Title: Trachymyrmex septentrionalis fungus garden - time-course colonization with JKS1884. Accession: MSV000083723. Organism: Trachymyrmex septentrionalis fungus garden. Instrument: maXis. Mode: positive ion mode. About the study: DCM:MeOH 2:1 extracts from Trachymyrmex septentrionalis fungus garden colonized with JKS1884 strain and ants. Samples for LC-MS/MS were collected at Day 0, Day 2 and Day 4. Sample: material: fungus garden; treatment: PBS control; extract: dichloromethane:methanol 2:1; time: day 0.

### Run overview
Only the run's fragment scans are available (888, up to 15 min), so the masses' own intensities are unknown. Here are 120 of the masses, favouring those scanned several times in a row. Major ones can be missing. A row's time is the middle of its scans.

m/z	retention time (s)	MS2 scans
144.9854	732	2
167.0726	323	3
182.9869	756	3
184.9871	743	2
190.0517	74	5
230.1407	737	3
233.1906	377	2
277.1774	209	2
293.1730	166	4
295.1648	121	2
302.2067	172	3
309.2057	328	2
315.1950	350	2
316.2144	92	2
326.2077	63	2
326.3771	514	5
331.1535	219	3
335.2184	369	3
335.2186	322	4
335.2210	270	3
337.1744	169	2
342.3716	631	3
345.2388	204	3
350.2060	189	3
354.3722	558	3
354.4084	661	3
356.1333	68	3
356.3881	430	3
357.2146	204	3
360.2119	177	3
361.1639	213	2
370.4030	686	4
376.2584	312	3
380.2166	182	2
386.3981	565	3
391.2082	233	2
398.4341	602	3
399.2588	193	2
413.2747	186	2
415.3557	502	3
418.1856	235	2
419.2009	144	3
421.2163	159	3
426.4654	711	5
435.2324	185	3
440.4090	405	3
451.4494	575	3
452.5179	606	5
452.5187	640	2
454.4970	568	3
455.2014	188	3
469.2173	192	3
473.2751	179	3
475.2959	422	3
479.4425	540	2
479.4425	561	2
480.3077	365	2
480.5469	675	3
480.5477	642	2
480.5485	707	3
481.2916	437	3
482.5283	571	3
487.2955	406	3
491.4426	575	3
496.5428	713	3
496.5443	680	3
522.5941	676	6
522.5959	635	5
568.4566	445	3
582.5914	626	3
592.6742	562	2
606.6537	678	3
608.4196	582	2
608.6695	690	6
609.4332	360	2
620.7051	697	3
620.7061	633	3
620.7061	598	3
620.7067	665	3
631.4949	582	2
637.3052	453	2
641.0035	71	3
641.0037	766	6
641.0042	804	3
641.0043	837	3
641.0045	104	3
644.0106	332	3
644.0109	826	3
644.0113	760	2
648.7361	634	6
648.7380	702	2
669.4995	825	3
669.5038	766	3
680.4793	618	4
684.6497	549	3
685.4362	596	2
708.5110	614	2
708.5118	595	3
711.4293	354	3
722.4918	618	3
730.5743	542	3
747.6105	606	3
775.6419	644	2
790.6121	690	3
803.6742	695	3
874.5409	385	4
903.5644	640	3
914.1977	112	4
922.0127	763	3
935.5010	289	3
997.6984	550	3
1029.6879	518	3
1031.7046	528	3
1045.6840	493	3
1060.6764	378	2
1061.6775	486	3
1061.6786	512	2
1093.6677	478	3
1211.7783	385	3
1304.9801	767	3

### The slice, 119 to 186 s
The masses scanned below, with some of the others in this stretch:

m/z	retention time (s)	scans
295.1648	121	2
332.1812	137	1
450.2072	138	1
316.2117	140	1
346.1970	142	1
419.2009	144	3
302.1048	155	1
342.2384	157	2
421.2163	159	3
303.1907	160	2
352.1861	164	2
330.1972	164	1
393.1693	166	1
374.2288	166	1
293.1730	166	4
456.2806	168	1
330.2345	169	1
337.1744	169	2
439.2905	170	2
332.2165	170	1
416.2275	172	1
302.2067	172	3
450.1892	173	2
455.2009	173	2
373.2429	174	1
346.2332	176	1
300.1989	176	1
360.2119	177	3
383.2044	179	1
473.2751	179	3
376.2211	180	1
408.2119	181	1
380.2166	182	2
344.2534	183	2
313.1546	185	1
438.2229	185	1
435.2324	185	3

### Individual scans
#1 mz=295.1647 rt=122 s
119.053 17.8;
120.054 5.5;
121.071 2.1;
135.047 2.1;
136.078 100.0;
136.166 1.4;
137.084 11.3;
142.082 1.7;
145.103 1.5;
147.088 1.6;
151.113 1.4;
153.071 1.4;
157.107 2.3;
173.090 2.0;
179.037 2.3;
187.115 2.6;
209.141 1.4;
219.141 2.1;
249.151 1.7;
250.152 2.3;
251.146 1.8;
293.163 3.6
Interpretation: Ion formula C15H23N2O4+; adduct and structure open. A better scan would help confirm this. Some main peaks are unassigned, so the spectrum may be mixed.

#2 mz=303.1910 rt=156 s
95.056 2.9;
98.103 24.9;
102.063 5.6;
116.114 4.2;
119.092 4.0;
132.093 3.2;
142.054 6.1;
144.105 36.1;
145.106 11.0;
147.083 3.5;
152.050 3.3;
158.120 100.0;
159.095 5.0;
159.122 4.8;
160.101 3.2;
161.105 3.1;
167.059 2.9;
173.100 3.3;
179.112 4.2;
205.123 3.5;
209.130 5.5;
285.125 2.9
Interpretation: Ion formula probably C14H27N2O5+. A better scan would help confirm this. Some main peaks are unassigned, so the spectrum may be mixed.

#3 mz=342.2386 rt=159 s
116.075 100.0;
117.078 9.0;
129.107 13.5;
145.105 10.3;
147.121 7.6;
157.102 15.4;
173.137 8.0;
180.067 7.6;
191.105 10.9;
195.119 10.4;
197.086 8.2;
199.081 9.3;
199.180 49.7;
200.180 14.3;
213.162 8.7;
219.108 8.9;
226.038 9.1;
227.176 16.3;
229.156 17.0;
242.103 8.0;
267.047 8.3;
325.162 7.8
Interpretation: C17H32N3O4+; most likely C17H31N3O4 as [M+H]+. No structure assigned.

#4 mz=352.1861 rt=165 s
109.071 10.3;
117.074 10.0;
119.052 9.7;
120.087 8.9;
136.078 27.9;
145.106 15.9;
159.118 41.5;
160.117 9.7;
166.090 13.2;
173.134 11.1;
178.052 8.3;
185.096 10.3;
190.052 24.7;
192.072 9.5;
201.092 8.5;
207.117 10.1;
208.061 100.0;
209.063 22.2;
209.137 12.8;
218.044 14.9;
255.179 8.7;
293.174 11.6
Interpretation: C17H26N3O5+; most likely C17H25N3O5 as [M+H]+. No structure assigned. A better scan would help confirm this. (p = 0.80).
Structure candidates for C17H25N3O5 [M+H]+, most likely first:
  Ser-Val-Phe, CC(C)C(NC(=O)C(N)CO)C(=O)NC(Cc1ccccc1)C(=O)O, p=16%
  Val-Ser-Phe, CC(C)C(N)C(=O)NC(CO)C(=O)NC(Cc1ccccc1)C(=O)O, p=8%
  CC(C)C(NC(=O)C(O)CN)C(=O)NC(Cc1ccccc1)C(=O)O, p=4%
  other, p=72%
Assigned peaks:
  293.174 = C15H23N3O3+•
  208.061 = C10H10NO4+
  207.117 = C16H15+
  201.092 = C13H13O2+
  190.052 = C10H8NO3+
  178.052 = C9H8NO3+
  173.134 = C13H17+
  159.118 = C12H15+

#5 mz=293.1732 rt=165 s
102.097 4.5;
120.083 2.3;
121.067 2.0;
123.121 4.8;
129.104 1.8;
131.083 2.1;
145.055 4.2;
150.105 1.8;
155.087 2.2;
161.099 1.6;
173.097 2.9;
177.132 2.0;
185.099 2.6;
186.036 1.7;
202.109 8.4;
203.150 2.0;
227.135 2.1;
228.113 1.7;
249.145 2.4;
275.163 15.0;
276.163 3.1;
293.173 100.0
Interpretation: Ion formula probably C15H26NaO4+. A better scan would help confirm this.

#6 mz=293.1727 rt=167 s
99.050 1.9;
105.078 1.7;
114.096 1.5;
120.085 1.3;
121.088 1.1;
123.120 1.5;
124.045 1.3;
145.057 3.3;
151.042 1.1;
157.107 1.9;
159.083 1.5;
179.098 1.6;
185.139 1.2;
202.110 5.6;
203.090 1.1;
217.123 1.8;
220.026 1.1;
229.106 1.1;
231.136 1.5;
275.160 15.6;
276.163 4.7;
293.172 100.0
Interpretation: Ion formula probably C15H26NaO4+. A better scan would help confirm this.

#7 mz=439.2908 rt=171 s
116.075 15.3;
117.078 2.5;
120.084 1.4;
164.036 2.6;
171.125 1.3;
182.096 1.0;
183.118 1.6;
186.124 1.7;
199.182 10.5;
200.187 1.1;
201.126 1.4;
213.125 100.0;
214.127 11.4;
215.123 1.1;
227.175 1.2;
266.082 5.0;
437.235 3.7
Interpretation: [M+H]+ of C22H38N4O5; a weak lead is CCC(C)C(N)C(=O)NC(CC(C)C)C(=O)N1CCCC1C(=O)N1CCCC1C(=O)O or something close to it. (p = 0.51). Class: Polypeptides.
Structure candidates for C22H38N4O5 [M+H]+, most likely first:
  CCC(C)C(N)C(=O)NC(CC(C)C)C(=O)N1CCCC1C(=O)N1CCCC1C(=O)O, p=15%
  CCC(C)C(NC(=O)C(N)CC(C)C)C(=O)N1CCCC1C(=O)N1CCCC1C(=O)O (in silico), p=6%
  CC(C)CC(N)C(=O)NC(CC(C)C)C(=O)N1CCCC1C(=O)N1CCCC1C(=O)O (in silico), p=5%
  CCC(C)C(N)C(=O)NC(C(=O)N1CCCC1C(=O)N1CCCC1C(=O)O)C(C)CC (in silico), p=4%
  other, p=70%
Assigned peaks:
  213.125 = C10H17N2O3+
  199.182 = C11H23N2O+

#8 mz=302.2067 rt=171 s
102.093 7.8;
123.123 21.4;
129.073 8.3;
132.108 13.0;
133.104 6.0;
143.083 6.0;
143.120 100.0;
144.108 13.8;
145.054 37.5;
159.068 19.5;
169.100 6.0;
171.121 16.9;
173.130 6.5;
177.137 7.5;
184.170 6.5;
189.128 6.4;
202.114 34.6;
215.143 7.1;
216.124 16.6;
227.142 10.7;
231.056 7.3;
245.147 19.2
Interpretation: Ion formula probably C14H28N3O4+. A better scan would help confirm this. Some main peaks are unassigned, so the spectrum may be mixed.

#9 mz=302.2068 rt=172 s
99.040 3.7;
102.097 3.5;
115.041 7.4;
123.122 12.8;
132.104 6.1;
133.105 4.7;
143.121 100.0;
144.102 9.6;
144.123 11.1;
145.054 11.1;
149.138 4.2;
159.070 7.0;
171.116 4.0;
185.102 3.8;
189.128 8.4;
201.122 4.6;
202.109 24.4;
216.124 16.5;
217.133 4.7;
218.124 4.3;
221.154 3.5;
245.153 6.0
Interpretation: C14H28N3O4+; most likely C14H27N3O4 as [M+H]+. No structure assigned. Some main peaks are unassigned, so the spectrum may be mixed.

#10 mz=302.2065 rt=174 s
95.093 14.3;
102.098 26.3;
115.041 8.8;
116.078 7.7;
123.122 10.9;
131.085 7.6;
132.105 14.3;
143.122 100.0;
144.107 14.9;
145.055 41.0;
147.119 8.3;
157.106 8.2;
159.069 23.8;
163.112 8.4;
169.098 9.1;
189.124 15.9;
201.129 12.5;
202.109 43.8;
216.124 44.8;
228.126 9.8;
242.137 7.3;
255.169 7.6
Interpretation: Ion formula probably C14H28N3O4+. A better scan would help confirm this. Some main peaks are unassigned, so the spectrum may be mixed.

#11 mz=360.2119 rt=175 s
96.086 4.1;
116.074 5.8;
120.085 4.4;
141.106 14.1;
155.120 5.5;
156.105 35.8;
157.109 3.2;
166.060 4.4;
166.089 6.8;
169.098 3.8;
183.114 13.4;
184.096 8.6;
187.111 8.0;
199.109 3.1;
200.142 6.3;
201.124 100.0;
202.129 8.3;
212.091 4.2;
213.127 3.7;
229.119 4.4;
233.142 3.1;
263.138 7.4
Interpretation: C16H30N3O6+; most likely C16H29N3O6 as [M+H]+. No structure assigned. (p = 0.73).
Assigned peaks:
  229.119 = C10H17N2O4+
  201.124 = C9H17N2O3+
  183.114 = C9H15N2O2+

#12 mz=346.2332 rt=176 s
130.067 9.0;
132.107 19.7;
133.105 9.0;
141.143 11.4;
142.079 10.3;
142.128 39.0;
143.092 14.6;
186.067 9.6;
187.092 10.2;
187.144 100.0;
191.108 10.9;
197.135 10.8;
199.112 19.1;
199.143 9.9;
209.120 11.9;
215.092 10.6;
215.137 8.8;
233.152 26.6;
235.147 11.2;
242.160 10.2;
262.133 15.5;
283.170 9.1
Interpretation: Ion formula probably C16H32N3O5+. (p = 0.55).
Structure candidates for C16H31N3O5 [M+H]+, most likely first:
  Thr-Leu-Ile, CCC(C)C(NC(=O)C(CC(C)C)NC(=O)C(N)C(C)O)C(=O)O, p=15%
  Thr-Leu-Leu, CC(C)CC(NC(=O)C(CC(C)C)NC(=O)C(N)C(C)O)C(=O)O, p=10%
  Thr-Ile-Ile, CCC(C)C(NC(=O)C(NC(=O)C(N)C(C)O)C(C)CC)C(=O)O, p=8%
  Thr-Ile-Leu, CCC(C)C(NC(=O)C(N)C(C)O)C(=O)NC(CC(C)C)C(=O)O, p=5%
  other, p=62%
Assigned peaks:
  233.152 = C10H21N2O4+
  215.092 = C10H15O5+
  199.112 = C14H15O+
  187.144 = C9H19N2O2+
  142.079 = C11H10+•

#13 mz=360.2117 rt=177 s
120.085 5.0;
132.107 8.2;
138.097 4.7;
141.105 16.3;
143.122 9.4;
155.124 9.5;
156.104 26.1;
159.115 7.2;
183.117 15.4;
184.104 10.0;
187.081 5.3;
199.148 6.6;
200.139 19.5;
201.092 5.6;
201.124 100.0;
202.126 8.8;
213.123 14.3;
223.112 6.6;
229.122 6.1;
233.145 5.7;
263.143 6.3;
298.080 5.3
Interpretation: Ion formula probably C16H30N3O6+. A better scan would help confirm this. (p = 0.81).
Assigned peaks:
  201.124 = C9H17N2O3+
  201.092 = C13H13O2+
  199.148 = C15H19+
  183.117 = C14H15+

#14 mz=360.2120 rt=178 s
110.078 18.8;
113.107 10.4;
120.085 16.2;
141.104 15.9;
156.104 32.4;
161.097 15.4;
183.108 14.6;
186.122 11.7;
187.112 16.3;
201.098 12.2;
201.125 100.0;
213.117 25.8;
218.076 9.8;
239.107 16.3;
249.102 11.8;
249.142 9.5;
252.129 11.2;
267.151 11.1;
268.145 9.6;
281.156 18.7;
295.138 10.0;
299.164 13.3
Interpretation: Ion formula probably C16H30N3O6+. A better scan would help confirm this.

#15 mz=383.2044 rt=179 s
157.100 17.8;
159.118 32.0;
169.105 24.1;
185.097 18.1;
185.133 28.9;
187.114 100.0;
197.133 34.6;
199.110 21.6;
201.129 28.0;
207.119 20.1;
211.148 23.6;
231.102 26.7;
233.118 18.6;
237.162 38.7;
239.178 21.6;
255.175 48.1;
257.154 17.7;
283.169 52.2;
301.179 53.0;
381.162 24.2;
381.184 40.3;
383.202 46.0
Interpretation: Ion formula C20H31O7+; adduct and structure open. A better scan would help confirm this.

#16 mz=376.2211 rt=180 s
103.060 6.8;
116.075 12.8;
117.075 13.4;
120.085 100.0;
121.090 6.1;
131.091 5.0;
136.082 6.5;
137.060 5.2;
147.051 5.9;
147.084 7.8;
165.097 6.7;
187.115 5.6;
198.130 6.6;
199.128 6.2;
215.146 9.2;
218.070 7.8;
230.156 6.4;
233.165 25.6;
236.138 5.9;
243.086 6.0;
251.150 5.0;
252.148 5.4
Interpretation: Ion formula probably C20H30N3O4+. A better scan would help confirm this. Some main peaks are unassigned, so the spectrum may be mixed.

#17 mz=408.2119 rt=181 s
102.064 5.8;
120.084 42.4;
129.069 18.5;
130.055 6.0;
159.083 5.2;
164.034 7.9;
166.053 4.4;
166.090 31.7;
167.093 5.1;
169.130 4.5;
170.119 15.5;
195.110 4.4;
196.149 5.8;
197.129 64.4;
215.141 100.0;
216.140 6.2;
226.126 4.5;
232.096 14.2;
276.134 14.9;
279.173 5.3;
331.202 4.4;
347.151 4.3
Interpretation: [M+H]+ of C20H29N3O6; a weak lead is Glu-Ile-Phe, CCC(C)C(NC(=O)C(N)CCC(=O)O)C(=O)NC(Cc1ccccc1)C(=O)O or something close to it. (p = 0.52). Class: Polypeptides.
Structure candidates for C20H29N3O6 [M+H]+, most likely first:
  Glu-Ile-Phe, CCC(C)C(NC(=O)C(N)CCC(=O)O)C(=O)NC(Cc1ccccc1)C(=O)O, p=22%
  Glu-Leu-Phe, CC(C)CC(NC(=O)C(N)CCC(=O)O)C(=O)NC(Cc1ccccc1)C(=O)O, p=5%
  other, p=73%
Assigned peaks:
  347.151 = C19H23O6+ loss of CH7N3
  331.202 = C19H27N2O3+ loss of CH3NO3
  279.173 = C15H23N2O3+
  216.140 = C14H18NO+
  215.141 = C10H19N2O3+
  197.129 = C10H17N2O2+
  170.119 = C9H16NO2+
  164.034 = C8H6NO3+

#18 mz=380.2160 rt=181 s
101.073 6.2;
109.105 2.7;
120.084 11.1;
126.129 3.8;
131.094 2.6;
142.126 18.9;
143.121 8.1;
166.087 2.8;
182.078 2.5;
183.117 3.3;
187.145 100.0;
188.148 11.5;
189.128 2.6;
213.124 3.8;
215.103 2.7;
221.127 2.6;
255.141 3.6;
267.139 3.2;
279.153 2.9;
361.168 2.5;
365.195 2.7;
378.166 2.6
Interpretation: C19H30N3O5+; most likely C19H29N3O5 as [M+H]+. No structure assigned. (p = 0.87). Class: Polypeptides.
Structure candidates for C19H29N3O5 [M+H]+, most likely first:
  Thr-Leu-Phe, CC(C)CC(NC(=O)C(N)C(C)O)C(=O)NC(Cc1ccccc1)C(=O)O, p=12%
  Thr-Ile-Phe, CCC(C)C(NC(=O)C(N)C(C)O)C(=O)NC(Cc1ccccc1)C(=O)O, p=11%
  other, p=77%
Assigned peaks:
  187.145 = C9H19N2O2+

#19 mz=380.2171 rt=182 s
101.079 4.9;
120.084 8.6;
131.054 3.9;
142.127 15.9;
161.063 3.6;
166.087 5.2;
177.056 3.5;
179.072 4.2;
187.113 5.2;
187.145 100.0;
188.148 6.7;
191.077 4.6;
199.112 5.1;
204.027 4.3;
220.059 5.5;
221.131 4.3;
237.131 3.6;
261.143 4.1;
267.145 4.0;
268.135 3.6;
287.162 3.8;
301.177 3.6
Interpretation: Ion formula probably C19H30N3O5+. (p = 0.69).
Structure candidates for C19H29N3O5 [M+H]+, most likely first:
  Thr-Leu-Phe, CC(C)CC(NC(=O)C(N)C(C)O)C(=O)NC(Cc1ccccc1)C(=O)O, p=14%
  Thr-Ile-Phe, CCC(C)C(NC(=O)C(N)C(C)O)C(=O)NC(Cc1ccccc1)C(=O)O, p=9%
  other, p=77%
Assigned peaks:
  221.131 = C12H17N2O2+
  187.145 = C9H19N2O2+
  187.113 = C13H15O+
  179.072 = C10H11O3+
  166.087 = C9H12NO2+

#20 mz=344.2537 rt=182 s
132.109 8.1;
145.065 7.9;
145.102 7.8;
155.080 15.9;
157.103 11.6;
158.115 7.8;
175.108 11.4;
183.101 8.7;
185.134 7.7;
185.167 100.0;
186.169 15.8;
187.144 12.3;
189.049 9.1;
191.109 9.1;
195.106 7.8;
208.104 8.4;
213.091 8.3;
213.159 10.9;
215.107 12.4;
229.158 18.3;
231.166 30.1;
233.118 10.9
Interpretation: Ion formula probably C17H34N3O4+. (p = 0.60).
Structure candidates for C17H33N3O4 [M+H]+, most likely first:
  Ile-Val-Leu, CCC(C)C(N)C(=O)NC(C(=O)NC(CC(C)C)C(=O)O)C(C)C, p=7%
  Leu-Val-Leu, CC(C)CC(N)C(=O)NC(C(=O)NC(CC(C)C)C(=O)O)C(C)C, p=5%
  Ile-Val-Ile, CCC(C)C(N)C(=O)NC(C(=O)NC(C(=O)O)C(C)CC)C(C)C, p=4%
  Leu-Val-Ile, CCC(C)C(NC(=O)C(NC(=O)C(N)CC(C)C)C(C)C)C(=O)O, p=3%
  other, p=81%
Assigned peaks:
  229.158 = C14H19N3+•
  187.144 = C9H19N2O2+
  185.167 = C10H21N2O+
  185.134 = C14H17+
  175.108 = C7H15N2O3+
  157.103 = C12H13+
  145.102 = C11H13+

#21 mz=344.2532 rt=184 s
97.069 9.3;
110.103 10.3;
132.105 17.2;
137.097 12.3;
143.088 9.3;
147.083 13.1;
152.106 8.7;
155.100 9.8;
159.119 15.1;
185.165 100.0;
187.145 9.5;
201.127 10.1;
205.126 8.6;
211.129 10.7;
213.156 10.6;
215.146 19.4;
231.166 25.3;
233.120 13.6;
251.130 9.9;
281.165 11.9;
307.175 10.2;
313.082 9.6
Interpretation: Ion formula probably C17H34N3O4+. Some main peaks are unassigned, so the spectrum may be mixed.

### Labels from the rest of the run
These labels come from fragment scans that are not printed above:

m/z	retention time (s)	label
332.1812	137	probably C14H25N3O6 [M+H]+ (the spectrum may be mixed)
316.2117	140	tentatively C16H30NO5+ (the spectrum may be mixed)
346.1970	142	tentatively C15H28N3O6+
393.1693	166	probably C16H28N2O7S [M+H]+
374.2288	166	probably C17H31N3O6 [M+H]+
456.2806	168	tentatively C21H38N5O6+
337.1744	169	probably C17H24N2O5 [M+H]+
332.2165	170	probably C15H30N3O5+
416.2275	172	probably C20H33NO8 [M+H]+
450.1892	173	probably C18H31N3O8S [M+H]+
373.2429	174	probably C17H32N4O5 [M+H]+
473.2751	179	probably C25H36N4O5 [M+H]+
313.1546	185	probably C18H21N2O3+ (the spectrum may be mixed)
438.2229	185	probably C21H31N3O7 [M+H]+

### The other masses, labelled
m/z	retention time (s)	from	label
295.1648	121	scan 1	probably C15H23N2O4+ (the spectrum may be mixed)
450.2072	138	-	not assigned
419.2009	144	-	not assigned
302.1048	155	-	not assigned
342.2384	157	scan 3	probably C17H31N3O4 [M+H]+
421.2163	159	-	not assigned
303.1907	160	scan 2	tentatively C14H27N2O5+ (the spectrum may be mixed)
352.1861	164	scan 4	probably C17H25N3O5 [M+H]+
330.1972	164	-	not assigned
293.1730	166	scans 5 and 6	tentatively C15H26NaO4+
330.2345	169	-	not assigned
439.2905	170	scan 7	tentatively CCC(C)C(N)C(=O)NC(CC(C)C)C(=O)N1CCCC1C(=O)N1CCCC1C(=O)O or an isomer, C22H38N4O5 [M+H]+
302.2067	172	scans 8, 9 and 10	probably C14H27N3O4 [M+H]+ (the spectrum may be mixed)
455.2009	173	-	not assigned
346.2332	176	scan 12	tentatively C16H32N3O5+
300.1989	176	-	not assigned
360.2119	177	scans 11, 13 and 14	probably C16H29N3O6 [M+H]+
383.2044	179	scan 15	probably C20H31O7+
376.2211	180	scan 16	tentatively C20H30N3O4+ (the spectrum may be mixed)
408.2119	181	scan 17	tentatively Glu-Ile-Phe or an isomer, C20H29N3O6 [M+H]+
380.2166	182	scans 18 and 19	probably C19H29N3O5 [M+H]+
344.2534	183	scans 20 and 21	tentatively C17H34N3O4+
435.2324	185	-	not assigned